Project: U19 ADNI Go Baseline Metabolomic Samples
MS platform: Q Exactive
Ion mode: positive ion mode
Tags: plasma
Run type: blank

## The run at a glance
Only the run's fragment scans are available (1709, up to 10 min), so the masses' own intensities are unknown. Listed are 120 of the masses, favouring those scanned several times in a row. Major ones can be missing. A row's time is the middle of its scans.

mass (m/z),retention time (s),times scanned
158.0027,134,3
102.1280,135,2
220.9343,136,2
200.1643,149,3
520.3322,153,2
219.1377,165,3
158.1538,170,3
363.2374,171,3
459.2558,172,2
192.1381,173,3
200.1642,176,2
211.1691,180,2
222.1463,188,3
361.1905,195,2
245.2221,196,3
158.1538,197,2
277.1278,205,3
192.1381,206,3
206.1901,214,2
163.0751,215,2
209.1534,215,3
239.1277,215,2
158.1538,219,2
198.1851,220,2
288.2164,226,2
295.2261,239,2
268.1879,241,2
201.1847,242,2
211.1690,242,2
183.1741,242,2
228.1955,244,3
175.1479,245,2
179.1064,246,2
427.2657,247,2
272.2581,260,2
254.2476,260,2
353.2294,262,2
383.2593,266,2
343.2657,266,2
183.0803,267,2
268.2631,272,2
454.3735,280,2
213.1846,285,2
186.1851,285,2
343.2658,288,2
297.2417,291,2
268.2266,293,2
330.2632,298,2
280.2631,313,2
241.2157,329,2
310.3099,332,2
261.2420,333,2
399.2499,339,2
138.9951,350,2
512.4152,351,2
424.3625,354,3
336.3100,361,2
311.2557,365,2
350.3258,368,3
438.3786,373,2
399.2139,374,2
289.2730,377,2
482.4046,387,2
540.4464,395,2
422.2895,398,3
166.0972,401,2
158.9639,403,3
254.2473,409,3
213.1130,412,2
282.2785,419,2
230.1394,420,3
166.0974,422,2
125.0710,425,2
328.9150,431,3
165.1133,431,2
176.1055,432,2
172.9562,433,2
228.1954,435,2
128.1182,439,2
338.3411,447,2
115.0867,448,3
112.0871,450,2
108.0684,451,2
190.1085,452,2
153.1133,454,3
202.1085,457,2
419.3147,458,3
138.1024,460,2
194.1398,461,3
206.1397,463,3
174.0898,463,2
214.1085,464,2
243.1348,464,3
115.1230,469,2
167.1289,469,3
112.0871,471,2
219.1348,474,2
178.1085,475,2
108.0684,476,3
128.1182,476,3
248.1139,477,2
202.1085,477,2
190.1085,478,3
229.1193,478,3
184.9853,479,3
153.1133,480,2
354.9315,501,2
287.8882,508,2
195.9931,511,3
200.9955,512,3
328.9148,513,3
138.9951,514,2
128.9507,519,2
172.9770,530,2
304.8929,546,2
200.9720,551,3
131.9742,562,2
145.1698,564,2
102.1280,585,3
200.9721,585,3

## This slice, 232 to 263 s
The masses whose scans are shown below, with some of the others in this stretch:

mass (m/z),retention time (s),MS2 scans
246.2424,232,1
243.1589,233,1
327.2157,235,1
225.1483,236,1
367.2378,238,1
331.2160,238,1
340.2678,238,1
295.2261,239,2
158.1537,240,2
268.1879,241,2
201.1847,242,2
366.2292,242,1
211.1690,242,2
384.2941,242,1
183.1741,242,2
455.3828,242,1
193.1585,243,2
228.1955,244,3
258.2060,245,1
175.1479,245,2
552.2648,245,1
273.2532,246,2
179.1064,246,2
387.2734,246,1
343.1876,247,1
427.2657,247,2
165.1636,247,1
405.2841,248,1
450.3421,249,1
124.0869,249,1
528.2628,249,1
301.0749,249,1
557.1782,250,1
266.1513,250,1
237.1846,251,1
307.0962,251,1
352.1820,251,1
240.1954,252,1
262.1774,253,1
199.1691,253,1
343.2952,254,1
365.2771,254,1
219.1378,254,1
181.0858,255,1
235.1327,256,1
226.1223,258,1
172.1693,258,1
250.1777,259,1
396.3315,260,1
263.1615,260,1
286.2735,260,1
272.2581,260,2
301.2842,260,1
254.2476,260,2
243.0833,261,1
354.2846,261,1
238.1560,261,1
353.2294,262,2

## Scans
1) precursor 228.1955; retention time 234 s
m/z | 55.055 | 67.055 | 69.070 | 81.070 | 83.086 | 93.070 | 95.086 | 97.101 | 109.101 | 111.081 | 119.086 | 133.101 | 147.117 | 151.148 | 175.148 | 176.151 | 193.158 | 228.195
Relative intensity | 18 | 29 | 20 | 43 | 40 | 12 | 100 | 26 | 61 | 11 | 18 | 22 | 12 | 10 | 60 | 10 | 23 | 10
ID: Composition C13H26NO2+; not identified further. Estimated probability 1.00. Likely class: Fatty Acyls.
Peaks:
- 228.195: C13H26NO2+ precursor
- 193.158: C13H21O+ (loss of H2O + NH3)
- 175.148: C13H19+ (loss of 2 H2O + NH3)
- 151.148: C11H19+ (loss of C2H7NO2)
- 147.117: C11H15+
- 133.101: C10H13+
- 119.086: C9H11+
- 111.081: C7H11O+
- 109.101: C8H13+
- 97.101: C7H13+
- 95.086: C7H11+
- 93.070: C7H9+
- 83.086: C6H11+
- 81.070: C6H9+
- 69.070: C5H9+
- 67.055: C5H7+
- 55.055: C4H7+

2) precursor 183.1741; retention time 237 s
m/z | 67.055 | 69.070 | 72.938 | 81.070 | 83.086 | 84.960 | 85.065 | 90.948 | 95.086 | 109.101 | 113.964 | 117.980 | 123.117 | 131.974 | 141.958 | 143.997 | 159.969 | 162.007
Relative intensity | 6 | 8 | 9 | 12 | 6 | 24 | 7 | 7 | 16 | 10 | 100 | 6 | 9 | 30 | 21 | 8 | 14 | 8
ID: C12H23O+; most likely C12H22O as [M+H]+. No structure assigned. Much of the strong signal is not assigned to this ion.

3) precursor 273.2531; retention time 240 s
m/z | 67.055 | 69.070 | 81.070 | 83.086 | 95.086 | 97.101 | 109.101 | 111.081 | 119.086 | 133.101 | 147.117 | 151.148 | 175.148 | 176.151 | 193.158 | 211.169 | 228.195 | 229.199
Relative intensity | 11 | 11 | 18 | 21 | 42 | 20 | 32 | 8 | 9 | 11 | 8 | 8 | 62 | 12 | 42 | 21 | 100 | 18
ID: Neutral losses: C2H7N to 228.195. By mass alone: 151.148 C11H19+, 97.101 C7H13+, 83.086 C6H11+, 69.070 C5H9+, 67.055 C5H7+. Tentative formulas, best first: C15H33N2O2+ 0.35. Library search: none.

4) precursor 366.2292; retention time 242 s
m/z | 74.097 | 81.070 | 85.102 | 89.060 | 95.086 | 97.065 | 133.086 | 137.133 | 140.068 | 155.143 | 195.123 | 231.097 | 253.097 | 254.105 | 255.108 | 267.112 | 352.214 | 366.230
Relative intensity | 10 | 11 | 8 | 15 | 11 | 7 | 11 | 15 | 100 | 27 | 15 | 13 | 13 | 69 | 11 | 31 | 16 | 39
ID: By mass alone: 155.143 C10H19O+, 137.133 C10H17+, 133.086 C6H13O3+, 97.065 C6H9O+, 95.086 C7H11+, 89.060 C4H9O2+, 81.070 C6H9+. No formula scored well. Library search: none.

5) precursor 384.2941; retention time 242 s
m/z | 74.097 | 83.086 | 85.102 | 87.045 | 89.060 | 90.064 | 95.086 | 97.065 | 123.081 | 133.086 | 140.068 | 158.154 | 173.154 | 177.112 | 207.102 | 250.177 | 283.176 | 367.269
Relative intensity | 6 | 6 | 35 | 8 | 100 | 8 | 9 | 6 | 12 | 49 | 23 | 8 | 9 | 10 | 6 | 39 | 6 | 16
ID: C18H42NO7+; most likely C18H38O7 as [M+NH4]+. No structure assigned. Estimated probability 0.95. Likely class: Organooxygen compounds.
Possible structures for C18H38O7 [M+NH4]+ (probability):
- CCC(C)CCOCCOCCOCCOCCOCCOCCO: 0.14
- CCCCCCOCCOCCOCCOCCOCCOCCO: 0.05
- CC(C)CCCOCCOCCOCCOCCOCCOCCO (in silico): 0.03
- none of these: 0.78
Peaks:
- 367.269: C18H39O7+ (loss of NH3)
- 283.176: C12H27O7+
- 177.112: C8H17O4+
- 173.154: C10H21O2+
- 158.154: C9H20NO+
- 133.086: C6H13O3+
- 123.081: C8H11O+
- 97.065: C6H9O+
- 95.086: C7H11+
- 89.060: C4H9O2+
- 87.045: C4H7O2+
- 85.102: C6H13+
- 83.086: C6H11+

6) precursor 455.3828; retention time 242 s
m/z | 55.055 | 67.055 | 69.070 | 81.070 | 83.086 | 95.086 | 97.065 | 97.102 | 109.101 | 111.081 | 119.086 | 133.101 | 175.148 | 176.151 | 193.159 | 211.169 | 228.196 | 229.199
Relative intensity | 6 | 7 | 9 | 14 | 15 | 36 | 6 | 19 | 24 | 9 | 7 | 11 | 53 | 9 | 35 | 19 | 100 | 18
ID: Ion formula probably C26H51N2O4+. Estimated probability 0.61.
Peaks:
- 228.196: C13H26NO2+
- 211.169: C13H23O2+
- 193.159: C13H21O+
- 175.148: C13H19+
- 133.101: C10H13+
- 119.086: C9H11+
- 111.081: C7H11O+
- 109.101: C8H13+
- 97.102: C7H13+
- 97.065: C6H9O+
- 95.086: C7H11+
- 83.086: C6H11+
- 81.070: C6H9+
- 69.070: C5H9+
- 67.055: C5H7+
- 55.055: C4H7+

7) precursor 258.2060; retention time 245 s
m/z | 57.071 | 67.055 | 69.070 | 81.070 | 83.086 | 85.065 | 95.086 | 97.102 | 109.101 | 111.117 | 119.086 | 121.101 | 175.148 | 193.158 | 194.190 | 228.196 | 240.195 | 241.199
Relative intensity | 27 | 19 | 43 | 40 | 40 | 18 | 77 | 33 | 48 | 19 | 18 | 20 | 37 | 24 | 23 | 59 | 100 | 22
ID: C14H28NO3+; most likely C14H27NO3 as [M+H]+. No structure assigned. Estimated probability 0.92.
Possible structures for C14H27NO3 [M+H]+ (probability):
- 14-amino-14-oxotetradecanoic acid, NC(=O)CCCCCCCCCCCCC(=O)O (in silico): 0.16
- none of these: 0.84
Peaks:
- 240.195: C14H26NO2+ (loss of H2O)
- 228.196: C13H26NO2+ (loss of CH2O)
- 194.190: C13H24N+ (loss of CH2O2 + H2O)
- 193.158: C13H21O+
- 175.148: C13H19+
- 121.101: C9H13+
- 119.086: C9H11+
- 111.117: C8H15+
- 109.101: C8H13+
- 97.102: C7H13+
- 95.086: C7H11+
- 85.065: C5H9O+
- 83.086: C6H11+
- 81.070: C6H9+
- 69.070: C5H9+
- 67.055: C5H7+
- 57.071: C4H9+

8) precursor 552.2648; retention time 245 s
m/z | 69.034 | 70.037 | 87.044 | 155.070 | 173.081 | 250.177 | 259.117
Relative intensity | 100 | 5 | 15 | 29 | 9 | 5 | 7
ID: [M+NH4]+ of C24H38O13, probably CC(O)CC(=O)OC(C)CC(=O)OC(C)CC(=O)OC(C)CC(=O)OC(C)CC(=O)OC(C)CC(=O)O. Estimated probability 0.78. Likely class: Carboxylic acids and derivatives.
Possible structures for C24H38O13 [M+NH4]+ (probability):
- CC(O)CC(=O)OC(C)CC(=O)OC(C)CC(=O)OC(C)CC(=O)OC(C)CC(=O)OC(C)CC(=O)O: 0.78
- none of these: 0.22
Peaks:
- 259.117: C12H19O6+
- 173.081: C8H13O4+
- 155.070: C8H11O3+
- 87.044: C4H7O2+
- 69.034: C4H5O+

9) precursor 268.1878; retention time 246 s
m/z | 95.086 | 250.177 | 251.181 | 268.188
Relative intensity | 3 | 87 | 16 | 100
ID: Neutral losses: H2O to 250.177. Tentative formulas, best first: C13H27NNaO3+ 0.34. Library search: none.

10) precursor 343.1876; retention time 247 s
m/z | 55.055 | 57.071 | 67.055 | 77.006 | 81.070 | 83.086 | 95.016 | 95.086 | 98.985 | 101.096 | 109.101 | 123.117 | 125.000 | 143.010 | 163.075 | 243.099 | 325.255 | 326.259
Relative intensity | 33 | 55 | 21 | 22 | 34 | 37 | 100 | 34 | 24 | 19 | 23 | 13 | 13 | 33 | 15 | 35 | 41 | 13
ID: Ion formula probably C14H32O7P+. Estimated probability 0.59.
Peaks:
- 243.099: C8H20O6P+
- 163.075: C10H11O2+
- 143.010: C2H8O5P+
- 125.000: C2H6O4P+
- 123.117: C9H15+
- 109.101: C8H13+
- 101.096: C6H13O+
- 98.985: H4O4P+
- 95.086: C7H11+
- 83.086: C6H11+
- 81.070: C6H9+
- 67.055: C5H7+
- 57.071: C4H9+
- 55.055: C4H7+

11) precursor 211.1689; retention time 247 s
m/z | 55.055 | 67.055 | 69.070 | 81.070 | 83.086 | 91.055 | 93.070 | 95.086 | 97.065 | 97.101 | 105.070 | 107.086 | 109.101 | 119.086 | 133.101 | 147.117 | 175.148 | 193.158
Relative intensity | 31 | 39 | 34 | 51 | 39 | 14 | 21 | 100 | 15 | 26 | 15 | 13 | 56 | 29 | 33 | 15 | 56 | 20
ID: Composition C13H23O2+; not identified further. Estimated probability 1.00.
Peaks:
- 193.158: C13H21O+ (loss of H2O)
- 175.148: C13H19+ (loss of 2 H2O)
- 147.117: C11H15+
- 133.101: C10H13+
- 109.101: C8H13+
- 107.086: C8H11+
- 105.070: C8H9+
- 97.101: C7H13+
- 97.065: C6H9O+
- 95.086: C7H11+
- 93.070: C7H9+
- 91.055: C7H7+
- 83.086: C6H11+
- 81.070: C6H9+
- 69.070: C5H9+
- 67.055: C5H7+
- 55.055: C4H7+

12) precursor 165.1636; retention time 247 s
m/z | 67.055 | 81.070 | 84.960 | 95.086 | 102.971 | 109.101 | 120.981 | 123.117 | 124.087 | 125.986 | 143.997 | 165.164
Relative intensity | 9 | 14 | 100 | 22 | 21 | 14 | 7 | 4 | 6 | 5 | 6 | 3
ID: Appears at about the same time as scan 2, and together they fit one molecule, C12H22O, as [M+H]+ there and [M+H-H2O]+ here. That would make the ion C12H21+.

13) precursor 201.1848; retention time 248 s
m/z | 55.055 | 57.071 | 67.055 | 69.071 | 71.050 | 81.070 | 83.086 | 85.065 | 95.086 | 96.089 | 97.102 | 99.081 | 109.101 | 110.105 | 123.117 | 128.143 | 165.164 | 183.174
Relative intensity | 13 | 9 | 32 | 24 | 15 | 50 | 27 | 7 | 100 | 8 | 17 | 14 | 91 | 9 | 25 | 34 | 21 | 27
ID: C12H25O2+; most likely C12H24O2 as [M+H]+. No structure assigned. Estimated probability 0.93.
Peaks:
- 183.174: C12H23O+ (loss of H2O)
- 165.164: C12H21+ (loss of 2 H2O)
- 123.117: C9H15+
- 109.101: C8H13+
- 99.081: C6H11O+
- 97.102: C7H13+
- 95.086: C7H11+
- 85.065: C5H9O+
- 83.086: C6H11+
- 81.070: C6H9+
- 71.050: C4H7O+
- 69.071: C5H9+
- 67.055: C5H7+
- 57.071: C4H9+
- 55.055: C4H7+

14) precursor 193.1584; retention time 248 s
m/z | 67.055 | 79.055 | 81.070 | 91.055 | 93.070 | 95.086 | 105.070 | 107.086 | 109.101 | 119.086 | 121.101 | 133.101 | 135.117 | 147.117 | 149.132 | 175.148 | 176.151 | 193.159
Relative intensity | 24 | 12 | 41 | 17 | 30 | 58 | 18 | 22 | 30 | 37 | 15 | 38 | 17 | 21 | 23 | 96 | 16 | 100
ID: Level 3: related to the [M+H-2H2O]+ ion of 12-Hydroxy lauric acid, O=C(O)CCCCCCCCCCCO, with +C (+12.0000 Da). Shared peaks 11, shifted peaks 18. That gives C13H21O+.
Peaks:
- 193.159: C13H21O+ precursor
- 175.148: C13H19+ (loss of H2O)
- 149.132: C11H17+ (loss of C2H4O)
- 147.117: C11H15+ (loss of C2H6O)
- 135.117: C10H15+ (loss of C3H6O)
- 133.101: C10H13+ (loss of C3H8O)
- 121.101: C9H13+ (loss of C4H8O)
- 119.086: C9H11+ (loss of C4H10O)
- 109.101: C8H13+ (loss of C5H8O)
- 107.086: C8H11+ (loss of C5H10O)
- 105.070: C8H9+ (loss of C5H12O)
- 95.086: C7H11+ (loss of C6H10O)
- 93.070: C7H9+
- 91.055: C7H7+
- 81.070: C6H9+
- 79.055: C6H7+
- 67.055: C5H7+

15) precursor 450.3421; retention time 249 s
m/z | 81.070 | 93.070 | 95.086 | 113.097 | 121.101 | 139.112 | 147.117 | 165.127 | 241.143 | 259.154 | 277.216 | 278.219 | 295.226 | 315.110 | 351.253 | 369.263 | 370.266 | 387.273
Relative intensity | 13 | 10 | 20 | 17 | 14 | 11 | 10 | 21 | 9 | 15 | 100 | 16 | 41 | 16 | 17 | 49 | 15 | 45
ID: By mass alone: 147.117 C11H15+, 139.112 C9H15O+, 121.101 C9H13+, 113.097 C7H13O+, 95.086 C7H11+, 93.070 C7H9+, 81.070 C6H9+. No formula scored well. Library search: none.

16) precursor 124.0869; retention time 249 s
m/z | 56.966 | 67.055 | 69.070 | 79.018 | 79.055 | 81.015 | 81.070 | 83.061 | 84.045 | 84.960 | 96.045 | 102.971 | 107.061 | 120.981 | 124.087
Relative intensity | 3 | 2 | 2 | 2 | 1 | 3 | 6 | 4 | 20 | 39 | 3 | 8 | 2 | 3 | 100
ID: Ion formula probably C6H10N3+. The call may need more than this one scan.

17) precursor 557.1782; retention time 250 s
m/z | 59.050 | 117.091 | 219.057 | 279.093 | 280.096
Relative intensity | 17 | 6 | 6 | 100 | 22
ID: Composition C36H31O2P2+; not identified further.

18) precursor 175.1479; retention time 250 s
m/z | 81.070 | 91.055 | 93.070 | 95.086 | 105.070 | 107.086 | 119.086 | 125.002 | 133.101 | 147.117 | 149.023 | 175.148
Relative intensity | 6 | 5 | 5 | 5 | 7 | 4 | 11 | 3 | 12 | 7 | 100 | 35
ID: Composition C13H19+; not identified further. A better scan would help confirm this. Much of the strong signal is not assigned to this ion.

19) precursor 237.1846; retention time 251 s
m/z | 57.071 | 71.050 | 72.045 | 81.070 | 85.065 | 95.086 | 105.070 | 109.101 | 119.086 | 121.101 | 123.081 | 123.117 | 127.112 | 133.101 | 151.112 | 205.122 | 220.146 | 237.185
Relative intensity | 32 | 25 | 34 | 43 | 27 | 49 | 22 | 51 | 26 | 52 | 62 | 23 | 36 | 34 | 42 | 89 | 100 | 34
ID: Composition C15H25O2+; not identified further. Estimated probability 1.00.
Peaks:
- 237.185: C15H25O2+ precursor
- 151.112: C10H15O+ (loss of C5H10O)
- 133.101: C10H13+
- 127.112: C8H15O+
- 123.117: C9H15+
- 123.081: C8H11O+
- 121.101: C9H13+
- 119.086: C9H11+
- 109.101: C8H13+
- 105.070: C8H9+
- 95.086: C7H11+
- 85.065: C5H9O+
- 81.070: C6H9+
- 71.050: C4H7O+
- 57.071: C4H9+

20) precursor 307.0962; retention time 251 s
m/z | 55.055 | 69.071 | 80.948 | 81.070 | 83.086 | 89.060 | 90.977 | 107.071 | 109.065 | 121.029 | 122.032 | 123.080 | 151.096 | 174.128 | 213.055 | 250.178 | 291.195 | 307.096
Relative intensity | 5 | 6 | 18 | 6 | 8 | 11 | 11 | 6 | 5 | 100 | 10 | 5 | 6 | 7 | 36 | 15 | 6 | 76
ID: C19H15O4+; most likely C19H14O4 as [M+H]+. No structure assigned. Estimated probability 0.88.
Peaks:
- 307.096: C19H15O4+ precursor
- 213.055: C13H9O3+ (loss of C6H6O)
- 121.029: C7H5O2+
- 109.065: C7H9O+
- 55.055: C4H7+

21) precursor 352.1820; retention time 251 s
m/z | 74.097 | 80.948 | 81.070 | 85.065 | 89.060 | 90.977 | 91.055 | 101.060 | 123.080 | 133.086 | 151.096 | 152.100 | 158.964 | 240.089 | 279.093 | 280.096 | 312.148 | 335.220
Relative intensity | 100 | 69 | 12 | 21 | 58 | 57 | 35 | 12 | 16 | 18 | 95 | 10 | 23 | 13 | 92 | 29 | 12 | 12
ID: By mass alone: 133.086 C6H13O3+, 123.080 C8H11O+, 101.060 C5H9O2+, 91.055 C7H7+, 89.060 C4H9O2+, 85.065 C5H9O+, 81.070 C6H9+, 74.097 C4H12N+. No formula scored well. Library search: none.

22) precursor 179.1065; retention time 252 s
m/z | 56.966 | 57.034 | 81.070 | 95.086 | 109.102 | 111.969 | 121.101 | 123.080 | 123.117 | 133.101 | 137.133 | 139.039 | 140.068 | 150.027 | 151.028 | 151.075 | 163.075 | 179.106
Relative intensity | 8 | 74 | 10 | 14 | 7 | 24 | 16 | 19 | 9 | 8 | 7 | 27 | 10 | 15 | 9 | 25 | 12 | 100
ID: C11H15O2+; most likely C11H14O2 as [M+H]+. No structure assigned. Estimated probability 0.91.
Peaks:
- 179.106: C11H15O2+ precursor
- 163.075: C10H11O2+ (loss of CH4)
- 151.075: C9H11O2+ (loss of C2H4)
- 133.101: C10H13+ (loss of CH2O2)
- 123.117: C9H15+ (loss of C2O2)
- 123.080: C8H11O+ (loss of C3H4O)
- 121.101: C9H13+ (loss of C2H2O2)
- 109.102: C8H13+ (loss of C3H2O2)
- 95.086: C7H11+ (loss of C4H4O2)
- 81.070: C6H9+ (loss of C5H6O2)
- 57.034: C3H5O+

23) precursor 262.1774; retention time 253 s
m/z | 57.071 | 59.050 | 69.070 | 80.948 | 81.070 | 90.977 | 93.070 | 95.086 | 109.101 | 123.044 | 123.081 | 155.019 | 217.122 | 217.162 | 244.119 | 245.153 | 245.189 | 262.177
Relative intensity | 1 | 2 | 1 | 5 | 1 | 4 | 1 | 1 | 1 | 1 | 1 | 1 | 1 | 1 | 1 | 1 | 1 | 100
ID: Composition C14H25NNaO2+; not identified further. This ion alone may not settle the call.

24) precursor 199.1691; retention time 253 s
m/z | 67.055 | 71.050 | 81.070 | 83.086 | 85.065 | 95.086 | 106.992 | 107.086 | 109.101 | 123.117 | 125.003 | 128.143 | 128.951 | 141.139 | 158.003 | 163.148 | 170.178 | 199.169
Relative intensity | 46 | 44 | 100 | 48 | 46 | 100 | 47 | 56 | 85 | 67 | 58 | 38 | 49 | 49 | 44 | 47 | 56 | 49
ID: Composition C12H23O2+; not identified further. Estimated probability 1.00.
Peaks:
- 199.169: C12H23O2+ precursor
- 163.148: C12H19+ (loss of 2 H2O)
- 123.117: C9H15+ (loss of C3H8O2)
- 109.101: C8H13+ (loss of C4H10O2)
- 107.086: C8H11+
- 95.086: C7H11+
- 85.065: C5H9O+
- 83.086: C6H11+
- 81.070: C6H9+
- 71.050: C4H7O+
- 67.055: C5H7+

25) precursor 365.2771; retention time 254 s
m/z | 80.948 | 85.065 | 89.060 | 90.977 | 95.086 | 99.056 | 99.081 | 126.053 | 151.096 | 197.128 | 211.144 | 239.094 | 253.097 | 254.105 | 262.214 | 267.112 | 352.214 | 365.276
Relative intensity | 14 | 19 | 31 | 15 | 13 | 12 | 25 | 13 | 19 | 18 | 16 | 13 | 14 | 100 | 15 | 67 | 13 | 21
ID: Ion formula probably C19H38N2NaO3+. A better scan would help confirm this. Much of the strong signal is not assigned to this ion.

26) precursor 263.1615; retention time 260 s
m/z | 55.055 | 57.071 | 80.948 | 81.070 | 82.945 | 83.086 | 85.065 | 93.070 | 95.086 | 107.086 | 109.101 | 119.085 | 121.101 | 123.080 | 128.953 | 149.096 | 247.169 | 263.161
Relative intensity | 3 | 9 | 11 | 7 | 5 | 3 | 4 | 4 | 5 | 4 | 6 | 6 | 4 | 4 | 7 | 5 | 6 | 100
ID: Ion formula probably C14H24NaO3+. This ion alone may not settle the call. Estimated probability 0.80.
Peaks:
- 263.161: C14H24NaO3+ precursor
- 149.096: C10H13O+
- 123.080: C8H11O+
- 121.101: C9H13+
- 119.085: C9H11+
- 109.101: C8H13+
- 107.086: C8H11+
- 95.086: C7H11+
- 93.070: C7H9+
- 85.065: C5H9O+
- 83.086: C6H11+
- 81.070: C6H9+
- 57.071: C4H9+
- 55.055: C4H7+

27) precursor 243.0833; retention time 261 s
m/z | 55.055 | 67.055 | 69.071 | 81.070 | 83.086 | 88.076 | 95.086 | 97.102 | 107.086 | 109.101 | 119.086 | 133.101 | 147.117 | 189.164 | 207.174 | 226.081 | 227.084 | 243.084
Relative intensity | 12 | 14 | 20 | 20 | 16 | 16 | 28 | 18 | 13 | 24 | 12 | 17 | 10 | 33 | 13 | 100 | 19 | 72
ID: By mass alone: 119.086 C9H11+, 83.086 C6H11+, 81.070 C6H9+. No formula scored well. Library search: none.

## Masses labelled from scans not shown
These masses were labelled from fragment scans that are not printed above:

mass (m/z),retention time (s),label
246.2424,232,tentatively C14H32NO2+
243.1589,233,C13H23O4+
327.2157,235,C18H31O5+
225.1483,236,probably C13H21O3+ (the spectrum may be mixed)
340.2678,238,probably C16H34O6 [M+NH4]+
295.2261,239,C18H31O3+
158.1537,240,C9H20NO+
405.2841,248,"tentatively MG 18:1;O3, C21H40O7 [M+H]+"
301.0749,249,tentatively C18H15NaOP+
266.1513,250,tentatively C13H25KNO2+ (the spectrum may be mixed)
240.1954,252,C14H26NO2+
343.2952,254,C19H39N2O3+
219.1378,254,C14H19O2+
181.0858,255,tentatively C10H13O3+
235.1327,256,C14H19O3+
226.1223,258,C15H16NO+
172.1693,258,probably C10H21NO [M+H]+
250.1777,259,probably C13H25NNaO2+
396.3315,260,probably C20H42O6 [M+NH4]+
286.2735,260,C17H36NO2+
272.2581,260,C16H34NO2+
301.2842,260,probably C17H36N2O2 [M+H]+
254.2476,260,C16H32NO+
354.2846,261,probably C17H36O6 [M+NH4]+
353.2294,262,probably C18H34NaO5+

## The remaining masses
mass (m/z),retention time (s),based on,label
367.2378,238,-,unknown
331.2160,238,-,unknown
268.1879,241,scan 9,unknown
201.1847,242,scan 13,probably C12H24O2 [M+H]+
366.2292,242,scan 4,unknown
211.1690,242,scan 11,C13H23O2+
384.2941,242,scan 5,probably C18H38O7 [M+NH4]+
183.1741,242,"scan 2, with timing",probably [M+H-H2O]+ of the molecule that gives 201.1847 (C12H24O2)
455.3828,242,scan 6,tentatively C26H51N2O4+
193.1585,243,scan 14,C13H21O+
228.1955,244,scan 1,C13H26NO2+
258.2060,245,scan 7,probably C14H27NO3 [M+H]+
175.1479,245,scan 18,probably C13H19+ (the spectrum may be mixed)
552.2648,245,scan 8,"likely CC(O)CC(=O)OC(C)CC(=O)OC(C)CC(=O)OC(C)CC(=O)OC(C)CC(=O)OC(C)CC(=O)O, C24H38O13 [M+NH4]+, usually a lab contaminant"
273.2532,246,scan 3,unknown
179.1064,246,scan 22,probably C11H14O2 [M+H]+
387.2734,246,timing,probably [M+H-H2O]+ of the molecule that gives 405.2841 (tentatively MG 18:1;O3)
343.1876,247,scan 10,tentatively C14H32O7P+
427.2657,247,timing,probably [M+Na]+ of the molecule that gives 405.2841 (tentatively MG 18:1;O3)
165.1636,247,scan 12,tentatively C12H21+ (the spectrum may be mixed)
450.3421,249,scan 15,unknown
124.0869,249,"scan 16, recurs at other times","tentatively C6H10N3+ (perhaps background, or a peak's tail)"
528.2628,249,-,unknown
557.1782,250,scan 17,probably C36H31O2P2+
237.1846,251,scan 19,C15H25O2+
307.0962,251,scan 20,probably C19H14O4 [M+H]+
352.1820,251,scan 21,unknown
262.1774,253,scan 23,probably C14H25NNaO2+
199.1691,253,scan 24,C12H23O2+
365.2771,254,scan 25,tentatively C19H38N2NaO3+ (the spectrum may be mixed)
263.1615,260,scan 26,tentatively C14H24NaO3+
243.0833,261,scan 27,unknown
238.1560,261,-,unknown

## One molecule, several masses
- At 242 s, 2 masses probably come from one molecule, C12H24O2: 201.1847 [M+H]+ and 183.1741 [M+H-H2O]+.
- At 248 s, 3 masses probably come from one molecule, tentatively MG 18:1;O3 (C21H40O7): 405.2841 [M+H]+, 427.2657 [M+Na]+ and 387.2734 [M+H-H2O]+.